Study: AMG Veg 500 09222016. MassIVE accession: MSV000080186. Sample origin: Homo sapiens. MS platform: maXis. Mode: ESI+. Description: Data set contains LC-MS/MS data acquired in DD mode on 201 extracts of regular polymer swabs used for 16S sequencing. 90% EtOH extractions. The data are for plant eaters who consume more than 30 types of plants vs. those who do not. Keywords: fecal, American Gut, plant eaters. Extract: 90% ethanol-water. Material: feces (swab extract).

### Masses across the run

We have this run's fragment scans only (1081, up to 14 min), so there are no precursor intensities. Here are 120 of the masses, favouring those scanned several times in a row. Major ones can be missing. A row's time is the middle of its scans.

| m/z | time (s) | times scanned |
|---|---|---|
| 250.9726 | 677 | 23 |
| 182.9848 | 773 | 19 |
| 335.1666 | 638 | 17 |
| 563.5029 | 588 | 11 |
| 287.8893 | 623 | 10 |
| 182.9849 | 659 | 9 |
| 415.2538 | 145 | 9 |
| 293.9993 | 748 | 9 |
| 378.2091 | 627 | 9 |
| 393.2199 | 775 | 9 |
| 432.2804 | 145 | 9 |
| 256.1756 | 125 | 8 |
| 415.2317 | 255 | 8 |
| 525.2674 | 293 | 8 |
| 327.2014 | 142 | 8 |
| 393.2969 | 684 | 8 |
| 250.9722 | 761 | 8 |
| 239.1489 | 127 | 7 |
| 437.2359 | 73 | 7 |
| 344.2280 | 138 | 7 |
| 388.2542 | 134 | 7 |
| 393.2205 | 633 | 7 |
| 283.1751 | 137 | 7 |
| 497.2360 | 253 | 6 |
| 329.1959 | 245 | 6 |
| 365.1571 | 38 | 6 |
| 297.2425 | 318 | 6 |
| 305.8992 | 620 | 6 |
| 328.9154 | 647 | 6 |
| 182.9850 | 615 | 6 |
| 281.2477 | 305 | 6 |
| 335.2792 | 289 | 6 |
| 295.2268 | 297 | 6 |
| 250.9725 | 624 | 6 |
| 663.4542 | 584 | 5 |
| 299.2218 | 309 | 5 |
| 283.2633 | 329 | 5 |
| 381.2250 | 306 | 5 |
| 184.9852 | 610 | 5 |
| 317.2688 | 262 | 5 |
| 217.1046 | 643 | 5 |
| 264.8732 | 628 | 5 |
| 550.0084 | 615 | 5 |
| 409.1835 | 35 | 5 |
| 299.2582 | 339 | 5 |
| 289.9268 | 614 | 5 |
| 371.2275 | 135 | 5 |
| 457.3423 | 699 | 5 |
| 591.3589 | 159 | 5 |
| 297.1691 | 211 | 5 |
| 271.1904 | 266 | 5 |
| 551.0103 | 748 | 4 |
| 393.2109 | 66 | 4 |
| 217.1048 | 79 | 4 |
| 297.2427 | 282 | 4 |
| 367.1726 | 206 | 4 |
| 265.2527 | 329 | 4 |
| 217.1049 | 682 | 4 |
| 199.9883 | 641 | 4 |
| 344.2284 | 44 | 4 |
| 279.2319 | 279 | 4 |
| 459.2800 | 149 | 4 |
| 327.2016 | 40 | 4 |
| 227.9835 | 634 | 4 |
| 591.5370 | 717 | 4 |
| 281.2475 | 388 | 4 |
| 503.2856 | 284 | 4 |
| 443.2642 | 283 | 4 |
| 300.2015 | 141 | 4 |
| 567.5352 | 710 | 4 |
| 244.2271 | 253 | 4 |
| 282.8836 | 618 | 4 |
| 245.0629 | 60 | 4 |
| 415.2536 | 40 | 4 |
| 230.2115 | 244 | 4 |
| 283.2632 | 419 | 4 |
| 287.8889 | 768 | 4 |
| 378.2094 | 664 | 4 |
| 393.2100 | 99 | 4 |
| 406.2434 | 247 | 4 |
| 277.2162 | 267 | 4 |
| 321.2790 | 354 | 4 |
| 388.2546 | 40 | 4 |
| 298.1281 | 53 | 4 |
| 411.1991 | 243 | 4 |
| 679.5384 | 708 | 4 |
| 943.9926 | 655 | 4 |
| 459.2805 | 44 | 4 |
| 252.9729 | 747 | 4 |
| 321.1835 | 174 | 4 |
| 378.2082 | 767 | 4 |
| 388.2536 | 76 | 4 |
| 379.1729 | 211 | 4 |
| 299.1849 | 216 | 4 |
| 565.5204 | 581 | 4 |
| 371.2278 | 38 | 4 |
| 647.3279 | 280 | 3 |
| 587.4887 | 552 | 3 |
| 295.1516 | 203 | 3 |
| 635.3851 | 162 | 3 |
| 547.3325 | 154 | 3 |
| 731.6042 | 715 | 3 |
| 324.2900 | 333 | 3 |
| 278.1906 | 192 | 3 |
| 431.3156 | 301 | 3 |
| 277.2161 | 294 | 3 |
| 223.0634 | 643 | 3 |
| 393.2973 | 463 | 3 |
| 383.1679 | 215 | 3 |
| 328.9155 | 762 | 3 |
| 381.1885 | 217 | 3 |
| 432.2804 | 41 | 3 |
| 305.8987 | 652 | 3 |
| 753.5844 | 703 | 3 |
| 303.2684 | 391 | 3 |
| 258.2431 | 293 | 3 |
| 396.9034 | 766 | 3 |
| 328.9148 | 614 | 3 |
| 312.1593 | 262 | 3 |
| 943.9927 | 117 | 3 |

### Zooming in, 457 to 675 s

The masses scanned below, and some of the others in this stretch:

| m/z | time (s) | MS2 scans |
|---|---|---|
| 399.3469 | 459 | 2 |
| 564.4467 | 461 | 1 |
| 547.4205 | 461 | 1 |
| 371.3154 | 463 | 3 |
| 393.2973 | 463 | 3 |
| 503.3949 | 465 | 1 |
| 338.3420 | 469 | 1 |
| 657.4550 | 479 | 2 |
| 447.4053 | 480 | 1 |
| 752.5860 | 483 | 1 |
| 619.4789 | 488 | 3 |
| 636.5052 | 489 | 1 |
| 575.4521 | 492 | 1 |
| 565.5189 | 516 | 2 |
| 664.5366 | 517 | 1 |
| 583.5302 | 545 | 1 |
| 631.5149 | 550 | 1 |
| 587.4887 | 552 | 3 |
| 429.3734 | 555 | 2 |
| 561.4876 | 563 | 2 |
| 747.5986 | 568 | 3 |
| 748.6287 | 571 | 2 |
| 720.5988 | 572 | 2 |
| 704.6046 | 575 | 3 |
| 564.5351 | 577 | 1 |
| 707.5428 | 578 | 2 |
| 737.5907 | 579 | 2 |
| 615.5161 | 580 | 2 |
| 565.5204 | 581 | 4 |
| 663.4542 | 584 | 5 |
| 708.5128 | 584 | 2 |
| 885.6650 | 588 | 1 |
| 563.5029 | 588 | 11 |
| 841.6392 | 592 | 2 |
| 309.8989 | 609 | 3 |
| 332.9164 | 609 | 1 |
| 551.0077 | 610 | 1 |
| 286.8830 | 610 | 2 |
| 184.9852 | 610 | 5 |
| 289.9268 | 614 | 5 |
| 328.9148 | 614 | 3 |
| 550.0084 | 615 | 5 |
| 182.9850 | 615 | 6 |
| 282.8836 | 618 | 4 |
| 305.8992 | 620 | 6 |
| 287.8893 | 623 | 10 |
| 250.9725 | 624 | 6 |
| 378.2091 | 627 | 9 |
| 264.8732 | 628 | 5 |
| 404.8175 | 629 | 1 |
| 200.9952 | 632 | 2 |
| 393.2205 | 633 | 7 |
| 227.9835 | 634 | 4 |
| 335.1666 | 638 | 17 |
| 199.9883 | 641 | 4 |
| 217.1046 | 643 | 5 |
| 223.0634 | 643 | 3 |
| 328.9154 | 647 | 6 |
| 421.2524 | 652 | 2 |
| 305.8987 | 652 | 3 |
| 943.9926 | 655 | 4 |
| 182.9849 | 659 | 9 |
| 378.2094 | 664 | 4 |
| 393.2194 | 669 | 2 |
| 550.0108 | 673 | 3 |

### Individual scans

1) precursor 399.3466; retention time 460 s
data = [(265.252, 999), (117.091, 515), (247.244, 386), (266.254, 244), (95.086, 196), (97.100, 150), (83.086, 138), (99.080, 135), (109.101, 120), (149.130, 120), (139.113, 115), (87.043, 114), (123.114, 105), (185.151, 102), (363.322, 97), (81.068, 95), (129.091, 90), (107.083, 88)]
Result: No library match. No formula scored well. Small ions: 117.091 C6H13O2+, 109.101 C8H13+, 99.080 C6H11O+, 95.086 C7H11+, 87.043 C4H7O2+, 83.086 C6H11+.

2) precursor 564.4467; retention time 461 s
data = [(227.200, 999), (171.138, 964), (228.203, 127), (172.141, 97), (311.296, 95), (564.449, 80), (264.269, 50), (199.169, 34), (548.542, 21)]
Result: [M+NH4]+ of C30H58O8; a weak lead is CCCCCCCCCCCC(=O)OCCOCCOCCOCCOCCOC(=O)CCCCCCC or something close to it. Class: Glycerolipids.
Peak formulas, by exact mass:
564.449 C30H62NO8+ (precursor)
227.200 C14H27O2+
171.138 C10H19O2+

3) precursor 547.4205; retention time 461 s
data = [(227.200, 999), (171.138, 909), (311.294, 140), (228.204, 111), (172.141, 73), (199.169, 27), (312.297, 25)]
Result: Elutes with scan 2, and the two masses fit one molecule, C30H58O8, as [M+NH4]+ there and [M+H]+ here. [M+H]+ of C30H58O8; a weak lead is CCCCCCCCCCCC(=O)OCCOCCOCCOCCOCCOC(=O)CCCCCCC or something close to it. Class: Glycerolipids.
Peak formulas, by exact mass:
311.294 C20H39O2+
227.200 C14H27O2+
171.138 C10H19O2+

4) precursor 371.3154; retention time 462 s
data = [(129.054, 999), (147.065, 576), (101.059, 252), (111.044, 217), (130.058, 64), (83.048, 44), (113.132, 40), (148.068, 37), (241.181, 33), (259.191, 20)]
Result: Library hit: Di(2-ethylhexyl) adipate; C22H42O4; [M+H]+; CCCCC(CC)COC(=O)CCCCC(=O)OCC(CC)CCCC. No standard was run, so an isomer is possible.
Peak formulas, by exact mass:
147.065 C6H11O4+
129.054 C6H9O3+
111.044 C6H7O2+
101.059 C5H9O2+

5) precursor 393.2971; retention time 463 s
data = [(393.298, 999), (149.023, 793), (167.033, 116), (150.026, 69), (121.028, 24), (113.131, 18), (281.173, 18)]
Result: Comes out with scan 4, and the two masses fit one molecule, C22H42O4, as [M+H]+ there and [M+Na]+ here. So this ion is probably C22H42NaO4+.

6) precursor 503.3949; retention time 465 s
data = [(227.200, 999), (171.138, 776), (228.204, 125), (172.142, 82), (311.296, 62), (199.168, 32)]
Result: [M+H]+ of C28H54O7; a weak lead is CCCCCCCCCCCC(=O)OCCOCCOCCOCCOC(=O)CCCCCCC or something close to it.
Peak formulas, by exact mass:
227.200 C14H27O2+
171.138 C10H19O2+

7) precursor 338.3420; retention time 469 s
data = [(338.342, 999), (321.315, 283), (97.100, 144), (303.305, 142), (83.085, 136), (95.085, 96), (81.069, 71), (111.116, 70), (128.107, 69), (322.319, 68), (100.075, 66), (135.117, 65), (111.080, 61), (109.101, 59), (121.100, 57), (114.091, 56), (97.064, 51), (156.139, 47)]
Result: Tentatively the lipid FA 22:1 amide (C22H43NO, [M+H]+).
Peak formulas, by exact mass:
338.342 C22H44NO+ (precursor)
321.315 C22H41O+
156.139 C9H18NO+
128.107 C7H14NO+
121.100 C9H13+
114.091 C6H12NO+
111.116 C8H15+
111.080 C7H11O+
109.101 C8H13+
100.075 C5H10NO+
97.100 C7H13+
97.064 C6H9O+
95.085 C7H11+
83.085 C6H11+
81.069 C6H9+

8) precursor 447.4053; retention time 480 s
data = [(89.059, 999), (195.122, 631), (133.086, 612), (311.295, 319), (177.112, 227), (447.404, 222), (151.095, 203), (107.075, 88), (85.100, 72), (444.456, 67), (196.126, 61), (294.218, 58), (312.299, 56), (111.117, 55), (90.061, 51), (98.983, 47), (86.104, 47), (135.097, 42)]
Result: C26H55O5+; most likely C26H54O5 as [M+H]+. No structure assigned. A better scan would help confirm this.
Peak formulas, by exact mass:
447.404 C26H55O5+ (precursor)
195.122 C8H19O5+
151.095 C6H15O4+
111.117 C8H15+
Structure candidates for C26H54O5 [M+H]+, most likely first:
40% 2-[2-[2-(2-octadecoxyethoxy)ethoxy]ethoxy]ethanol, CCCCCCCCCCCCCCCCCCOCCOCCOCCOCCO
60% not listed

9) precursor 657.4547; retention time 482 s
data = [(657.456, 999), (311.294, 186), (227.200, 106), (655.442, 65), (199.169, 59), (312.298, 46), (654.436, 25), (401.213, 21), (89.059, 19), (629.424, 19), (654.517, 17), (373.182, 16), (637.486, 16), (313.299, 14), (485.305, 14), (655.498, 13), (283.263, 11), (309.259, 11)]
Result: [M+Na]+ of C34H66O10; a weak lead is CCCCCCCCCCCCCCCCCC(=O)OCCOCCOCCOCCOCCOCCOCCOC(C)=O or something close to it. A better scan would help confirm this.
Peak formulas, by exact mass:
657.456 C34H66NaO10+ (precursor)
401.213 C18H34NaO8+
373.182 C16H30NaO8+
311.294 C20H39O2+
227.200 C14H27O2+
199.169 C12H23O2+

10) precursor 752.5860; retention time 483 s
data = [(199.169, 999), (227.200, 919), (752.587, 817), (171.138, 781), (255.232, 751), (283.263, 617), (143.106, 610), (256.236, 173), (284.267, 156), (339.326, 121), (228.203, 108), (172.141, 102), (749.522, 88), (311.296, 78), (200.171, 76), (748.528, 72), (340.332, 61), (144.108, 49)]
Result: C40H82NO11+; most likely C40H78O11 as [M+NH4]+. No structure assigned. Class: Glycerolipids.
Peak formulas, by exact mass:
752.587 C40H82NO11+ (precursor)
227.200 C14H27O2+
199.169 C12H23O2+
171.138 C10H19O2+
143.106 C8H15O2+
Structure candidates for C40H78O11 [M+NH4]+, most likely first:
51% CCCCCCCCCCCC(=O)OCCOCCOCCOCCOCCOCCOCCOCCOC(=O)CCCCCCCCCCC
6% CCCCCCCCCCCCCC(=O)OCCOCCOCCOCCOCCOCCOCCOCCOC(=O)CCCCCCCCC (in silico)
43% not listed

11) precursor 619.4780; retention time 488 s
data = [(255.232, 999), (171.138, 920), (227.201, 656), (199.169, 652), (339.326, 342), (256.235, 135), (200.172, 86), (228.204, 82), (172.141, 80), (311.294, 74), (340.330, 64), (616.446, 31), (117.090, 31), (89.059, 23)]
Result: Ion formula probably C34H67O9+. This ion alone may not settle the call.
Peak formulas, by exact mass:
311.294 C20H39O2+
227.201 C14H27O2+
199.169 C12H23O2+
171.138 C10H19O2+

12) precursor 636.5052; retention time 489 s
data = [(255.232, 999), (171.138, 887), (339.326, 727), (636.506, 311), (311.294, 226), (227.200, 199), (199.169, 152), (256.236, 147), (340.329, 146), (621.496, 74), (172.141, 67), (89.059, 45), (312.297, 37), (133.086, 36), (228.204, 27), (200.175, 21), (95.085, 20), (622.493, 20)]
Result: Ion formula probably C34H70NO9+. A better scan would help confirm this.

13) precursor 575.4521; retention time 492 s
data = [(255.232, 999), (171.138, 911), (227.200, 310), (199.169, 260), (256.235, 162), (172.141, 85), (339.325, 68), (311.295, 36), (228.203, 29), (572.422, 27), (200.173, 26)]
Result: Ion formula probably C32H63O8+.
Peak formulas, by exact mass:
339.325 C22H43O2+
255.232 C16H31O2+
227.200 C14H27O2+
199.169 C12H23O2+
171.138 C10H19O2+
Structure candidates for C32H62O8 [M+H]+, most likely first:
16% CCCCCCCCCCCCCC(=O)OCCOCCOCCOCCOCCOC(=O)CCCCCCC (in silico)
84% not listed

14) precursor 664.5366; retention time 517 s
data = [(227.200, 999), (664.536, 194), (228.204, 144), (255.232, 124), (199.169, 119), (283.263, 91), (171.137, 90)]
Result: [M+NH4]+ of C36H70O9; a weak lead is CCCCCCCCCCCCCCCC(=O)OCCOCCOCCOCCOCCOCCOC(=O)CCCCCCC or something close to it.
Peak formulas, by exact mass:
664.536 C36H74NO9+ (precursor)
227.200 C14H27O2+
199.169 C12H23O2+
171.137 C10H19O2+
Structure candidates for C36H70O9 [M+NH4]+, most likely first:
15% CCCCCCCCCCCCCCCC(=O)OCCOCCOCCOCCOCCOCCOC(=O)CCCCCCC
15% CCCCCCCCCCCC(=O)OCCOCCOCCOCCOCCOCCOC(=O)CCCCCCCCCCC
4% CCCCCCCCCCCCCC(=O)OCCOCCOCCOCCOCCOCCOC(=O)CCCCCCCCC (in silico)
66% not listed

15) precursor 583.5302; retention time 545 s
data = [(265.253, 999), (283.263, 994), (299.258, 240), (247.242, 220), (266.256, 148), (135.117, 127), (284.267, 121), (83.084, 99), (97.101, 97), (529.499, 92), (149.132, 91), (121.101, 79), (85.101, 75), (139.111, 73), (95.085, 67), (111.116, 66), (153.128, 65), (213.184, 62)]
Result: C36H71O5+; most likely C36H70O5 as [M+H]+. No structure assigned.

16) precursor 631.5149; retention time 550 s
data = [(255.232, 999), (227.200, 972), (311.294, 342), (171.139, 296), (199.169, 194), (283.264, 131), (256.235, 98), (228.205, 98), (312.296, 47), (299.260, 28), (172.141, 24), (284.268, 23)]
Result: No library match. Ranked ion formulas (unconfirmed): C36H71O8+, score 0.65. If right, neutral C36H70O8, [M+H]+. If C36H71O8+: fragment formulas: 311.294 C20H39O2+, 255.232 C16H31O2+, 227.200 C14H27O2+, 199.169 C12H23O2+.

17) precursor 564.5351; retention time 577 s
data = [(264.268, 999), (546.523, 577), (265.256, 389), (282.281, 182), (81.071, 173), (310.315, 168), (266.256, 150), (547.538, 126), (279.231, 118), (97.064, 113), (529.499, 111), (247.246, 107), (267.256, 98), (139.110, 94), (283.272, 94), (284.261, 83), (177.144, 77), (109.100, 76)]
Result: C36H70NO3+; most likely C36H69NO3 as [M+H]+. No structure assigned. Class: Sphingolipids.
Peak formulas, by exact mass:
546.523 C36H68NO2+
279.231 C18H31O2+
264.268 C18H34N+
97.064 C6H9O+

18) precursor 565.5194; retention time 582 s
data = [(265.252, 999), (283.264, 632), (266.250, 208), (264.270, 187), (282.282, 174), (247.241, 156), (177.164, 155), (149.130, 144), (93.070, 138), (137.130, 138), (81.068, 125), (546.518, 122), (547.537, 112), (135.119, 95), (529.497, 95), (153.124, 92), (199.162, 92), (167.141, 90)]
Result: The ion is C36H69O4+.

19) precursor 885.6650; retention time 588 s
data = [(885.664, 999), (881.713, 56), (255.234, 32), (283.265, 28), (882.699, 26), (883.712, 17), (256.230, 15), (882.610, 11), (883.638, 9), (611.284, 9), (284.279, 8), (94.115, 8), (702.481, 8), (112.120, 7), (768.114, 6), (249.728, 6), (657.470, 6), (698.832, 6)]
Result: Ion formula probably C48H94NaO12+. This ion alone may not settle the call.

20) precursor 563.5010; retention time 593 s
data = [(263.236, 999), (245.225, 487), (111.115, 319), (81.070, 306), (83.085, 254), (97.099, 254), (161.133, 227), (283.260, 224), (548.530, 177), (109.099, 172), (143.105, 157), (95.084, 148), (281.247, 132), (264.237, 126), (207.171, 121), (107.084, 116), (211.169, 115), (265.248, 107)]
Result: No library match. No formula scored well. Small ions: 83.085 C6H11+, 81.070 C6H9+.

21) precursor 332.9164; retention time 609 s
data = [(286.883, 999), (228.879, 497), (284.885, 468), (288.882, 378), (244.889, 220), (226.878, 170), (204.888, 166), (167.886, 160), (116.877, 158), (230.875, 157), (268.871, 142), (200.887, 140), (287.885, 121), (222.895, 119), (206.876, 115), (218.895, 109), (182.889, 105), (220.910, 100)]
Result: Reads as inorganic or metal-containing ion.

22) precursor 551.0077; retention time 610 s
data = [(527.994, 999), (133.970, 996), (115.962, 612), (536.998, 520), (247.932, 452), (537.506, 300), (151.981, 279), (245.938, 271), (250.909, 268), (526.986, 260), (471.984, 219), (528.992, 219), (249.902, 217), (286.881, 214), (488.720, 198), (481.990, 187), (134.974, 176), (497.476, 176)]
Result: Reads as inorganic or metal-containing ion.

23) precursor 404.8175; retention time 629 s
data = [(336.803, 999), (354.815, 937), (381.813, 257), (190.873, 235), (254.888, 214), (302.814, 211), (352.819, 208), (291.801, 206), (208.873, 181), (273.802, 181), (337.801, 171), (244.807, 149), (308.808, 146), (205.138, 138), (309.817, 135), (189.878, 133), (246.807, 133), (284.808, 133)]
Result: Reads as inorganic or metal-containing ion.

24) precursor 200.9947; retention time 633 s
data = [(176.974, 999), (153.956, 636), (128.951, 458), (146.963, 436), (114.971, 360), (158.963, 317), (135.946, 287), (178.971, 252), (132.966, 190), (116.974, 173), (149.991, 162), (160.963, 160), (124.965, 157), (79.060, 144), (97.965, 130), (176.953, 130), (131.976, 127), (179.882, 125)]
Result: Reads as inorganic or metal-containing ion.

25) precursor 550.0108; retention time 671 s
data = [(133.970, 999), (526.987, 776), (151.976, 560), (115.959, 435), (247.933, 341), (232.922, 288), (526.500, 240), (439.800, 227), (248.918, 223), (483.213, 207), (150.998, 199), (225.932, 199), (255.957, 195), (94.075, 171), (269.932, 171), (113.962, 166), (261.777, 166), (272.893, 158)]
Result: Reads as inorganic or metal-containing ion.

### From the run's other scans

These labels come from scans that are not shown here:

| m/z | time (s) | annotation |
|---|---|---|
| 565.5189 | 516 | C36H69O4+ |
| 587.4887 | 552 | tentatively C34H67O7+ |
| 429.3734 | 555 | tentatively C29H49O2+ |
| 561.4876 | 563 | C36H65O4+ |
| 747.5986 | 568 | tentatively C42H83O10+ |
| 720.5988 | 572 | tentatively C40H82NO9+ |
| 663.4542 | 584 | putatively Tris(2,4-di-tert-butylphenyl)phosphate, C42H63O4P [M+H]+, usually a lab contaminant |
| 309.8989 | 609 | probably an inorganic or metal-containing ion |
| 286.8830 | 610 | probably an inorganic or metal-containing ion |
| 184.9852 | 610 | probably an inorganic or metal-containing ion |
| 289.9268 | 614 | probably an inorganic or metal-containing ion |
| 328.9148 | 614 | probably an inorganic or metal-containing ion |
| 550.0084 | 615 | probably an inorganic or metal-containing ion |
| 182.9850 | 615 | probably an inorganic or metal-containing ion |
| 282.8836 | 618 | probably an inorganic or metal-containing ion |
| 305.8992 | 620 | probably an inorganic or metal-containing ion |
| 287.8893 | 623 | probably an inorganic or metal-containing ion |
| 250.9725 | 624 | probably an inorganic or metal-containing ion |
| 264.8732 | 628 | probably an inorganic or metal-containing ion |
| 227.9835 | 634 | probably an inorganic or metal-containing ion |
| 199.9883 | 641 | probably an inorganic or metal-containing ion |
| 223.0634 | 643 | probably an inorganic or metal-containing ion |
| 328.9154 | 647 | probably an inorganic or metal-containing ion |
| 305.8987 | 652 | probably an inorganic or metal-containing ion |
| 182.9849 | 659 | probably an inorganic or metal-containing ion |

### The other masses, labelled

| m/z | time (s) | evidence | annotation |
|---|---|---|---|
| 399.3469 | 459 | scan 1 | unknown |
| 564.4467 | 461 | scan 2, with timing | probably [M+NH4]+ of the molecule that gives 547.4205 (tentatively CCCCCCCCCCCC(=O)OCCOCCOCCOCCOCCOC(=O)CCCCCCC or an isomer), usually a lab contaminant |
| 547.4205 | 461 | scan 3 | tentatively CCCCCCCCCCCC(=O)OCCOCCOCCOCCOCCOC(=O)CCCCCCC or an isomer, C30H58O8 [M+H]+, usually a lab contaminant |
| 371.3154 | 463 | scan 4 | putatively Di(2-ethylhexyl) adipate, C22H42O4 [M+H]+, usually a lab contaminant |
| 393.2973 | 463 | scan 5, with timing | probably [M+Na]+ of the molecule that gives 371.3154 (putatively Di(2-ethylhexyl) adipate), usually a lab contaminant |
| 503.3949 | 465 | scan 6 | tentatively CCCCCCCCCCCC(=O)OCCOCCOCCOCCOC(=O)CCCCCCC or an isomer, C28H54O7 [M+H]+, usually a lab contaminant |
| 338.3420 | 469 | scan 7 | tentatively FA 22:1 amide, C22H43NO [M+H]+, usually a lab contaminant |
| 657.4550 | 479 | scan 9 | tentatively CCCCCCCCCCCCCCCCCC(=O)OCCOCCOCCOCCOCCOCCOCCOC(C)=O or an isomer, C34H66O10 [M+Na]+, usually a lab contaminant |
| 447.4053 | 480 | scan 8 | probably C26H54O5 [M+H]+ |
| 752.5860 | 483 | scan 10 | probably C40H78O11 [M+NH4]+ |
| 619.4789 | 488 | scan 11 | tentatively C34H67O9+ |
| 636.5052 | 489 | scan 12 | tentatively C34H70NO9+ |
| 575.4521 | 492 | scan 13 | tentatively C32H63O8+ |
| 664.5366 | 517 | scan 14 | tentatively CCCCCCCCCCCCCCCC(=O)OCCOCCOCCOCCOCCOCCOC(=O)CCCCCCC or an isomer, C36H70O9 [M+NH4]+, usually a lab contaminant |
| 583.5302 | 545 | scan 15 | probably C36H70O5 [M+H]+ |
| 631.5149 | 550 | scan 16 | unknown |
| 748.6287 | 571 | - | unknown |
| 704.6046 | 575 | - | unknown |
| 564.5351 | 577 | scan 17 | probably C36H69NO3 [M+H]+ |
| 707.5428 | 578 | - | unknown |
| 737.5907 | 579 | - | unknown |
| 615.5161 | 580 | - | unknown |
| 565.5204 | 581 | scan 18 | probably C36H69O4+ |
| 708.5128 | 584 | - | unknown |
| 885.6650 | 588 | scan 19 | tentatively C48H94NaO12+ |
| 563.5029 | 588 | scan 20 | unknown |
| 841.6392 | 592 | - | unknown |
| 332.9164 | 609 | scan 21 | probably an inorganic or metal-containing ion |
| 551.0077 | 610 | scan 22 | probably an inorganic or metal-containing ion |
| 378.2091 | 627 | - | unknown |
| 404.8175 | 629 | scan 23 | probably an inorganic or metal-containing ion |
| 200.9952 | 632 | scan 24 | probably an inorganic or metal-containing ion |
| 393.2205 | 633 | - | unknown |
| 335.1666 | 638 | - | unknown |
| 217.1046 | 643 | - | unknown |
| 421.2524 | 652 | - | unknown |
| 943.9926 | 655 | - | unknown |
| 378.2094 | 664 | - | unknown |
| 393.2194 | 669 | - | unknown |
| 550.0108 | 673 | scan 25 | probably an inorganic or metal-containing ion |

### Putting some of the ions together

- At 461 s, 2 masses probably come from one molecule, tentatively CCCCCCCCCCCC(=O)OCCOCCOCCOCCOCCOC(=O)CCCCCCC or an isomer (C30H58O8), usually a lab contaminant: 547.4205 [M+H]+ and 564.4467 [M+NH4]+.
- At 463 s, 2 masses probably come from one molecule, putatively Di(2-ethylhexyl) adipate (C22H42O4), usually a lab contaminant: 371.3154 [M+H]+ and 393.2973 [M+Na]+.